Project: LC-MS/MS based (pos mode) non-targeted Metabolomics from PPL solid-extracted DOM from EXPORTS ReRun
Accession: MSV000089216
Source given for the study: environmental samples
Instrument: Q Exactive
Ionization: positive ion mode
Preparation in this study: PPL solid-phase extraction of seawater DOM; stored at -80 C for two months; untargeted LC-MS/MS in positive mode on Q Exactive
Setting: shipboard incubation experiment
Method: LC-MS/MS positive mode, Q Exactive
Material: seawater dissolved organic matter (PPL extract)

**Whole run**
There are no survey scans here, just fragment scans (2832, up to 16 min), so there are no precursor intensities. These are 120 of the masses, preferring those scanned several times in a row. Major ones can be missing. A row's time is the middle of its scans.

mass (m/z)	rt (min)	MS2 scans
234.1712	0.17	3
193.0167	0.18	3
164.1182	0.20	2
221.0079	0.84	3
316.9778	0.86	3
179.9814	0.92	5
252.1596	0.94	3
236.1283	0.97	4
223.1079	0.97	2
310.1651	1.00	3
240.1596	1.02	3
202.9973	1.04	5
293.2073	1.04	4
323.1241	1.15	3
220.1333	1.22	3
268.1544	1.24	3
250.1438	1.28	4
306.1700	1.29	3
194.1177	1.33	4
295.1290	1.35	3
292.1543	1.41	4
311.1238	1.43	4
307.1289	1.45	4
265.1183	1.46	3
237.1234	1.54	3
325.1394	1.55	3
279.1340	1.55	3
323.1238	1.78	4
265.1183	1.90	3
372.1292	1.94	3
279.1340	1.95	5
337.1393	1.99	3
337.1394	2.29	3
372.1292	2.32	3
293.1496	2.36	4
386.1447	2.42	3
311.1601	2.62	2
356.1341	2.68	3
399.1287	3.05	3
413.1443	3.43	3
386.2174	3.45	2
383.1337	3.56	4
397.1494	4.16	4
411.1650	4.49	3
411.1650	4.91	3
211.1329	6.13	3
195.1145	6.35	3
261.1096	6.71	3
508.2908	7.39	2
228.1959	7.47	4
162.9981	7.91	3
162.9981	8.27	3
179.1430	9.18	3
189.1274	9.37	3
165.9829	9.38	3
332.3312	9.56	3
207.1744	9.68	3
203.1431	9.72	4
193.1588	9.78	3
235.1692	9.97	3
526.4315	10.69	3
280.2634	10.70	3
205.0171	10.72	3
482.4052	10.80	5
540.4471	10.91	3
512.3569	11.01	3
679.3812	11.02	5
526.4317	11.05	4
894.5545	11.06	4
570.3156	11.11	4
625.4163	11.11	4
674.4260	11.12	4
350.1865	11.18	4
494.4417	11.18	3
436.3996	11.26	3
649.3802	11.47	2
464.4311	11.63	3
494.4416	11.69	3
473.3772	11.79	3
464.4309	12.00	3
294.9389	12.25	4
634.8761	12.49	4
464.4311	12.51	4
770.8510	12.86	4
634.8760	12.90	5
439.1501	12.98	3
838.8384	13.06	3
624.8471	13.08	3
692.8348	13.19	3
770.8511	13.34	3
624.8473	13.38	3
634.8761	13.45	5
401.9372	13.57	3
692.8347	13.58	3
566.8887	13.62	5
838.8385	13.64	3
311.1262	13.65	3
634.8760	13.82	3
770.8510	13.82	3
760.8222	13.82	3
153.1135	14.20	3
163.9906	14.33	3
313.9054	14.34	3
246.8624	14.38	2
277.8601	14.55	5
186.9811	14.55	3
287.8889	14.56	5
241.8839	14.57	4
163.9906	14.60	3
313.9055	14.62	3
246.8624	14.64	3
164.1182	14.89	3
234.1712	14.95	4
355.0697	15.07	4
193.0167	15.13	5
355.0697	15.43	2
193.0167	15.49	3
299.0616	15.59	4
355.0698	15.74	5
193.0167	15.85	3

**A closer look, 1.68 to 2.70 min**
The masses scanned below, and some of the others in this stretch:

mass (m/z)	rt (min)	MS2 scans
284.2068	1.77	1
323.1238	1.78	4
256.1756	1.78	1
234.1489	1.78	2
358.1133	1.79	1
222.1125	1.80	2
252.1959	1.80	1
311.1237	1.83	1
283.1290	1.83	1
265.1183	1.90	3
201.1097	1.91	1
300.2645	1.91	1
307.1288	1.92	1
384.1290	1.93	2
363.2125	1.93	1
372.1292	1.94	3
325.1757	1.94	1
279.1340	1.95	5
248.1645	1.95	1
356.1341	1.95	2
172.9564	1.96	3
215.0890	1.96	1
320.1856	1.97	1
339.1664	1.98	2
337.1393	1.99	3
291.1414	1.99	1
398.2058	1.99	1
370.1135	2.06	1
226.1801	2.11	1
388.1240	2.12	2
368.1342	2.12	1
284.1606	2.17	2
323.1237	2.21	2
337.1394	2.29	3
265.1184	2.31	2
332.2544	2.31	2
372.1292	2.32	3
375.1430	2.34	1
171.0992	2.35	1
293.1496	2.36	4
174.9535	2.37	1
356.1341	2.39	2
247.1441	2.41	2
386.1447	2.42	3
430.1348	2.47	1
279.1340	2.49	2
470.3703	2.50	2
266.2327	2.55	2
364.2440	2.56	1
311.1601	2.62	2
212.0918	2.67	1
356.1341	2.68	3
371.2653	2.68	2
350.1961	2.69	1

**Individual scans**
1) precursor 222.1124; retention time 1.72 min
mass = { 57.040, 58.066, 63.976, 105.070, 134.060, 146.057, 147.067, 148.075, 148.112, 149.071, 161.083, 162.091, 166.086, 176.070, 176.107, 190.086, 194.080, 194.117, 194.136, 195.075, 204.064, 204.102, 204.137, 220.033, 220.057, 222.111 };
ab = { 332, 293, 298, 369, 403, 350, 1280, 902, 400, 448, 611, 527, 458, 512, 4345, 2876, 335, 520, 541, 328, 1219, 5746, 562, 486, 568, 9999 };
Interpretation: Neutral losses: H2O to 204.102, CH4O to 190.086, CH2O2 to 176.107. Low-mass fragments fit 149.071 C8H9N2O+, 147.067 C7H7N4+, 58.066 C3H8N+. No confident formula. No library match.

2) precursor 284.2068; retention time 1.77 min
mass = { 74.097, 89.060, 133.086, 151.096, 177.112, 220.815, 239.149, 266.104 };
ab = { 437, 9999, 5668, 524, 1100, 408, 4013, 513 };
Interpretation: [M+NH4]+ of C12H26O6; best candidate, uncertain: 3,6,9,12,15-Pentaoxaheptadecan-1-ol, CCOCCOCCOCCOCCOCCO. Class: Organooxygen compounds.
Candidates for C12H26O6 [M+NH4]+, with the chance of each: 3,6,9,12,15-Pentaoxaheptadecan-1-ol, CCOCCOCCOCCOCCOCCO 0.53 | none of these 0.47
Peak formulas, by exact mass: 89.060 = C4H9O2+ | 133.086 = C6H13O3+ | 151.096 = C6H15O4+ | 239.149 = C10H23O6+ (loss of C2H7N)

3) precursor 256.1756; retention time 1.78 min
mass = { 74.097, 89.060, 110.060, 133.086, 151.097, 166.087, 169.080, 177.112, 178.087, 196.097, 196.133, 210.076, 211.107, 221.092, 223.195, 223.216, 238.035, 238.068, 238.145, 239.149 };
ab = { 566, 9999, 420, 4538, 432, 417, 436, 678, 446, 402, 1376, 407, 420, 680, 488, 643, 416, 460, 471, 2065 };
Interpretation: [M+NH4]+ of C10H22O6; best candidate, uncertain: pentaethylene glycol, OCCOCCOCCOCCOCCO. Class: Organooxygen compounds. A better scan would help confirm this.
Candidates for C10H22O6 [M+NH4]+, with the chance of each: pentaethylene glycol, OCCOCCOCCOCCOCCO 0.54 | none of these 0.46
Peak formulas, by exact mass: 89.060 = C4H9O2+ | 133.086 = C6H13O3+ | 151.097 = C6H15O4+ | 177.112 = C8H17O4+ | 239.149 = C10H23O6+ (loss of NH3)

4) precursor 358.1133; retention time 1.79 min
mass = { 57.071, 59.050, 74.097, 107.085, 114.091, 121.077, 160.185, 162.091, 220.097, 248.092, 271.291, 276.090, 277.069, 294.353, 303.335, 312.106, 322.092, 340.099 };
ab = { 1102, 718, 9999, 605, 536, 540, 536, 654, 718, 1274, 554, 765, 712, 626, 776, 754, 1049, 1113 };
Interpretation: Tentative composition C15H20NO9+. A better scan would help confirm this.
Peak formulas, by exact mass: 57.071 = C4H9+ | 59.050 = C3H7O+ | 74.097 = C4H12N+ | 107.085 = C8H11+ | 114.091 = C6H12NO+ | 162.091 = C10H12NO+ | 220.097 = C12H14NO3+ | 248.092 = C13H14NO4+

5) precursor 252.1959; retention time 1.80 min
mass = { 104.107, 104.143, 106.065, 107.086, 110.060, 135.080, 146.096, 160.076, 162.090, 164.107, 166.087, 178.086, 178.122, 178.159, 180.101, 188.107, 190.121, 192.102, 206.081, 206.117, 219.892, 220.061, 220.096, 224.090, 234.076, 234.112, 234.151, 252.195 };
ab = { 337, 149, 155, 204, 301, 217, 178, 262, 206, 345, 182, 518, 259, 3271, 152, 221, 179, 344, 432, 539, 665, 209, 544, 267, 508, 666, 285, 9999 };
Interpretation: Tentative composition C15H26NO2+.

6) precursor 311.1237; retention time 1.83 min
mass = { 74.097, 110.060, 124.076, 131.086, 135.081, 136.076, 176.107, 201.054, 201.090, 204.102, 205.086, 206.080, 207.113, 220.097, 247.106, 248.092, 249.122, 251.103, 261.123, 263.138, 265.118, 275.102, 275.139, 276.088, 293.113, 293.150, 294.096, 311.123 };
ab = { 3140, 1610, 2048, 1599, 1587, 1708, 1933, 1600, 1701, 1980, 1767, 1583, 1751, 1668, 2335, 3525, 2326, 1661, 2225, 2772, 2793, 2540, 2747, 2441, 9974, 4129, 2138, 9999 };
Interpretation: The ion is C14H19N2O6+.
Peak formulas, by exact mass: 74.097 = C4H12N+ | 110.060 = C6H8NO+ | 124.076 = C7H10NO+ | 131.086 = C10H11+ | 135.081 = C9H11O+ | 136.076 = C8H10NO+ | 176.107 = C11H14NO+ | 201.054 = C12H9O3+ | 204.102 = C12H14NO2+ | 205.086 = C12H13O3+ | 207.113 = C11H15N2O2+ | 220.097 = C12H14NO3+ (loss of C2H5NO3) | 248.092 = C13H14NO4+ (loss of CH5NO2) | 251.103 = C12H15N2O4+ (loss of C2H4O2) | 276.088 = C14H14NO5+ (loss of H2O + NH3) | 311.123 = precursor

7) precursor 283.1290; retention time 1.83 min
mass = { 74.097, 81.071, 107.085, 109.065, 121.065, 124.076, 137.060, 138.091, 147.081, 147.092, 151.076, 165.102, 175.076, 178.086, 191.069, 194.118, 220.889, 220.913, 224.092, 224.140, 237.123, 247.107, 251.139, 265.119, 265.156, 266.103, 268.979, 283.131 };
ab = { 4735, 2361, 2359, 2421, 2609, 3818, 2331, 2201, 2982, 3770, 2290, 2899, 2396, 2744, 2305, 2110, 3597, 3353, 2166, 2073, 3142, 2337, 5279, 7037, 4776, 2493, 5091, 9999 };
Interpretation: Likely formula C13H18N2O5 ([M+H]+, ion C13H19N2O5+).
Peak formulas, by exact mass: 74.097 = C4H12N+ | 81.071 = C6H9+ | 107.085 = C8H11+ | 109.065 = C7H9O+ | 121.065 = C8H9O+ | 124.076 = C7H10NO+ | 137.060 = C8H9O2+ | 138.091 = C8H12NO+ | 147.081 = C10H11O+ | 147.092 = C9H11N2+ | 151.076 = C9H11O2+ | 165.102 = C9H13N2O+ | 175.076 = C11H11O2+ | 194.118 = C11H16NO2+ (loss of C2H3NO3) | 224.092 = C11H14NO4+ (loss of C2H5NO) | 237.123 = C12H17N2O3+ (loss of CH2O2) | 247.107 = C13H15N2O3+ (loss of 2 H2O) | 265.119 = C13H17N2O4+ (loss of H2O) | 266.103 = C13H16NO5+ (loss of NH3) | 283.131 = precursor

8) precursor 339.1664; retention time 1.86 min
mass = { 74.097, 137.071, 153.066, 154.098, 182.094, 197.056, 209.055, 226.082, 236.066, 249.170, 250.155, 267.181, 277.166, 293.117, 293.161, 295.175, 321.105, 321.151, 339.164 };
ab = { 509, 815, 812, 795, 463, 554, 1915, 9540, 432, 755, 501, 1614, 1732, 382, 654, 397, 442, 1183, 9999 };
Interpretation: Candidate ion formulas, none certain: C15H23N4O5+ 0.55. If right, neutral C15H22N4O5, [M+H]+. Assuming C15H23N4O5+: peaks explained: 293.161 C14H21N4O3+, 277.166 C14H21N4O2+, 267.181 C13H23N4O2+, 250.155 C13H20N3O2+, 226.082 C9H12N3O4+, 209.055 C9H9N2O4+, 197.056 C8H9N2O4+, 182.094 C8H12N3O2+, 154.098 C7H12N3O+, 153.066 C7H9N2O2+, 137.071 C7H9N2O+, 74.097 C4H12N+. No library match.

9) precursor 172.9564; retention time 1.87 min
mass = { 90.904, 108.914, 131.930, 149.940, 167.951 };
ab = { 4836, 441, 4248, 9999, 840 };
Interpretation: Reads as inorganic or metal-containing ion.

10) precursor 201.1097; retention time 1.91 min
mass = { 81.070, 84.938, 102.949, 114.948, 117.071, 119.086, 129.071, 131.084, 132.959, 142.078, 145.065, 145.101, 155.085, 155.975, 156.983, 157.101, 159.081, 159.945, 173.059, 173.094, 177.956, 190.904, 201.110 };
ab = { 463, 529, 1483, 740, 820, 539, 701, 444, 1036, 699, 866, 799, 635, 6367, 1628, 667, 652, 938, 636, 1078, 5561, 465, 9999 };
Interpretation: No confident formula. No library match.

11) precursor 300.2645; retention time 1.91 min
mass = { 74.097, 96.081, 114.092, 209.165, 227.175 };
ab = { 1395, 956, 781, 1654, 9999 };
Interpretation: Tentative composition C16H34N3O2+.
Peak formulas, by exact mass: 74.097 = C4H12N+ | 96.081 = C6H10N+ | 114.092 = C6H12NO+ | 227.175 = C12H23N2O2+ (loss of C4H11N)

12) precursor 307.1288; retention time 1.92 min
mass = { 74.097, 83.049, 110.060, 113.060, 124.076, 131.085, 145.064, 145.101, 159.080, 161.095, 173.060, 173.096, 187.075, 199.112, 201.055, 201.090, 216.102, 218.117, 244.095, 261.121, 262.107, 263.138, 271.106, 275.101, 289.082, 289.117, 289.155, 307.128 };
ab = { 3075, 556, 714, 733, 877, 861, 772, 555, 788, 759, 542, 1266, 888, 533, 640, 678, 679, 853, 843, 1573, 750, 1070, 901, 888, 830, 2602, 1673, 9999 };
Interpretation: Tentative composition C15H19N2O5+. A better scan would help confirm this.

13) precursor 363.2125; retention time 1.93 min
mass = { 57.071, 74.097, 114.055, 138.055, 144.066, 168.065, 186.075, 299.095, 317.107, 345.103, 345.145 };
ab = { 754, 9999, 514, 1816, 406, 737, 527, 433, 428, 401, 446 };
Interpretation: Low-mass fragments fit 138.055 C7H8NO2+, 114.055 C5H8NO2+, 74.097 C4H12N+. Candidate ion formulas, none certain: C16H31N2O7+ 0.50. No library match.

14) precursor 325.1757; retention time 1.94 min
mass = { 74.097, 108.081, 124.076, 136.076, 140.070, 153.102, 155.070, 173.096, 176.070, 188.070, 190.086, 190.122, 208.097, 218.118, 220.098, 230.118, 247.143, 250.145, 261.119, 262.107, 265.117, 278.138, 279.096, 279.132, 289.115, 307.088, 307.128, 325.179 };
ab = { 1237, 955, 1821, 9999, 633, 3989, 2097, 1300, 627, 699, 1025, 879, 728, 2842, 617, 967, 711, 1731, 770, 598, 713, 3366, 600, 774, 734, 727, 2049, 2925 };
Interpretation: Tentative composition C16H25N2O5+.
Peak formulas, by exact mass: 74.097 = C4H12N+ | 108.081 = C7H10N+ | 124.076 = C7H10NO+ | 136.076 = C8H10NO+ | 140.070 = C7H10NO2+ | 153.102 = C8H13N2O+ | 155.070 = C8H11O3+ | 173.096 = C12H13O+ | 176.070 = C10H10NO2+ | 190.086 = C11H12NO2+ | 190.122 = C12H16NO+ | 208.097 = C11H14NO3+ | 218.118 = C13H16NO2+ | 220.098 = C12H14NO3+ | 230.118 = C14H16NO2+ | 250.145 = C14H20NO3+ (loss of C2H5NO2) | 262.107 = C14H16NO4+ | 325.179 = precursor

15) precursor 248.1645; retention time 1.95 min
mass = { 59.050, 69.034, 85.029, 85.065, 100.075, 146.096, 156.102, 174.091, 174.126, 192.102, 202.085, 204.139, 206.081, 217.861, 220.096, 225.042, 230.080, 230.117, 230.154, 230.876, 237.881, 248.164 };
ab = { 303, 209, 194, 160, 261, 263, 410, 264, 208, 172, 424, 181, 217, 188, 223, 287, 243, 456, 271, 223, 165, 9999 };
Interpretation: Likely formula C15H21NO2 ([M+H]+, ion C15H22NO2+).
Peak formulas, by exact mass: 59.050 = C3H7O+ | 69.034 = C4H5O+ | 85.029 = C4H5O2+ | 85.065 = C5H9O+ | 100.075 = C5H10NO+ | 146.096 = C10H12N+ | 156.102 = C8H14NO2+ (loss of C7H8) | 174.091 = C11H12NO+ (loss of C4H10O) | 192.102 = C11H14NO2+ (loss of C4H8) | 204.139 = C13H18NO+ (loss of C2H4O) | 230.154 = C15H20NO+ (loss of H2O) | 248.164 = precursor

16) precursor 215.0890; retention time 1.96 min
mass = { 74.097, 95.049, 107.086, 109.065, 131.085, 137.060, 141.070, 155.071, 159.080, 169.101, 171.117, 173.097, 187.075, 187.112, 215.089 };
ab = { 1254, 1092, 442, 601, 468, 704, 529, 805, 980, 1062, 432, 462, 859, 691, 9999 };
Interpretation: The ion is C8H16NaO5+. This ion alone may not settle the call.

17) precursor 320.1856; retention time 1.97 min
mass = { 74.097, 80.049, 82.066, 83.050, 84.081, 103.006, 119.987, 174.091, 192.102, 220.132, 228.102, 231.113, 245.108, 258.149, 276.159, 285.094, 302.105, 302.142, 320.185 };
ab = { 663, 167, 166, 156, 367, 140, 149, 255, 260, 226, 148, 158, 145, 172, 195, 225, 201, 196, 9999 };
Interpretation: Tentative composition C18H26NO4+.
Peak formulas, by exact mass: 74.097 = C4H12N+ | 80.049 = C5H6N+ | 82.066 = C5H8N+ | 83.050 = C5H7O+ | 84.081 = C5H10N+ | 174.091 = C11H12NO+ | 192.102 = C11H14NO2+ | 258.149 = C16H20NO2+ (loss of C2H6O2) | 276.159 = C16H22NO3+ (loss of C2H4O) | 320.185 = precursor

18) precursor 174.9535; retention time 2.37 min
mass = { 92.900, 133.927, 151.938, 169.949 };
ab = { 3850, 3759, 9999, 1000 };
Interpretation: Reads as inorganic or metal-containing ion.

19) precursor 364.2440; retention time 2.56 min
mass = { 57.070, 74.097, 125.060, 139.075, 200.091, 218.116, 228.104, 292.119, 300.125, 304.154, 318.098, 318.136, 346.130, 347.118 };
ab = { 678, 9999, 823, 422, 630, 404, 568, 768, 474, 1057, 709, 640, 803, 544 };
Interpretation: Low-mass fragments fit 125.060 C7H9O2+, 74.097 C4H12N+, 57.070 C4H9+. Candidate ion formulas, none certain: C16H34N3O6+ 0.11. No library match.

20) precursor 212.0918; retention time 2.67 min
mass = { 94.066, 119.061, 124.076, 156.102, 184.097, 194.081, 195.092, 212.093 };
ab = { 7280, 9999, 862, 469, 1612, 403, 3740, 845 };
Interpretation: Tentative composition C10H14NO4+.

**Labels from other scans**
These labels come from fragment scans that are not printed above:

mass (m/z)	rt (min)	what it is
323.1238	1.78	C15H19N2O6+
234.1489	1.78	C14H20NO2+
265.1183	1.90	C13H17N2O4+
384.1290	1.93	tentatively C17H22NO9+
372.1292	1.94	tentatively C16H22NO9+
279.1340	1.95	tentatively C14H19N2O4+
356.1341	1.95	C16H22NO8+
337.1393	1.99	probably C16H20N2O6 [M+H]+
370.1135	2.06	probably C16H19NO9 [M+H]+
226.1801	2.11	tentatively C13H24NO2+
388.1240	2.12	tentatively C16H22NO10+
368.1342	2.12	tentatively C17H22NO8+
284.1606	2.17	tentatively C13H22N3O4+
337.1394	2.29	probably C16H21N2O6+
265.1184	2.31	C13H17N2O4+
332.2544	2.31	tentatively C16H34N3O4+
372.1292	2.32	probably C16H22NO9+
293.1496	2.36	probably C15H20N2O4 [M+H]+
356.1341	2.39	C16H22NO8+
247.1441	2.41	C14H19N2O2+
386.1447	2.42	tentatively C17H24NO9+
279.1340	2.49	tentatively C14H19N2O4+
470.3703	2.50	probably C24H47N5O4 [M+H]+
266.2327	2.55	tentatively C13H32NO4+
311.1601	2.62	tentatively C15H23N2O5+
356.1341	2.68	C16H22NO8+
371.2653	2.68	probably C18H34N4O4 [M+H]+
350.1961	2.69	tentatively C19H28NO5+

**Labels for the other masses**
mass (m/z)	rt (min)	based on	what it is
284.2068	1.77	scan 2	tentatively 3,6,9,12,15-Pentaoxaheptadecan-1-ol, C12H26O6 [M+NH4]+, usually a lab contaminant
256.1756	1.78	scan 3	tentatively pentaethylene glycol, C10H22O6 [M+NH4]+, usually a lab contaminant
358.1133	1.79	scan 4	tentatively C15H20NO9+
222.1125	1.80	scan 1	unassigned
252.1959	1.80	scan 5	tentatively C15H26NO2+
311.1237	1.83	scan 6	C14H19N2O6+
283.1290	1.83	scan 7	probably C13H18N2O5 [M+H]+
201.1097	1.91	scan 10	unassigned
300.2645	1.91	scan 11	tentatively C16H34N3O2+
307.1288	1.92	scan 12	tentatively C15H19N2O5+
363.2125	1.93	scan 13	unassigned
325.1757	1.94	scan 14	tentatively C16H25N2O5+
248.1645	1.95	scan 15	probably C15H21NO2 [M+H]+
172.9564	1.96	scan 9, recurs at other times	probably an inorganic or metal-containing ion (perhaps background, or a peak's tail)
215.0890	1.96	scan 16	probably C8H16NaO5+
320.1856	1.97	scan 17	tentatively C18H26NO4+
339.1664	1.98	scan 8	unassigned
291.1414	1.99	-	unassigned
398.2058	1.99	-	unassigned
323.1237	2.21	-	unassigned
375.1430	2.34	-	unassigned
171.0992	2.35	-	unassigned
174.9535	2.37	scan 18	probably an inorganic or metal-containing ion
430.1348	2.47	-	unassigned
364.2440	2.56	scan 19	unassigned
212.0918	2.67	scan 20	tentatively C10H14NO4+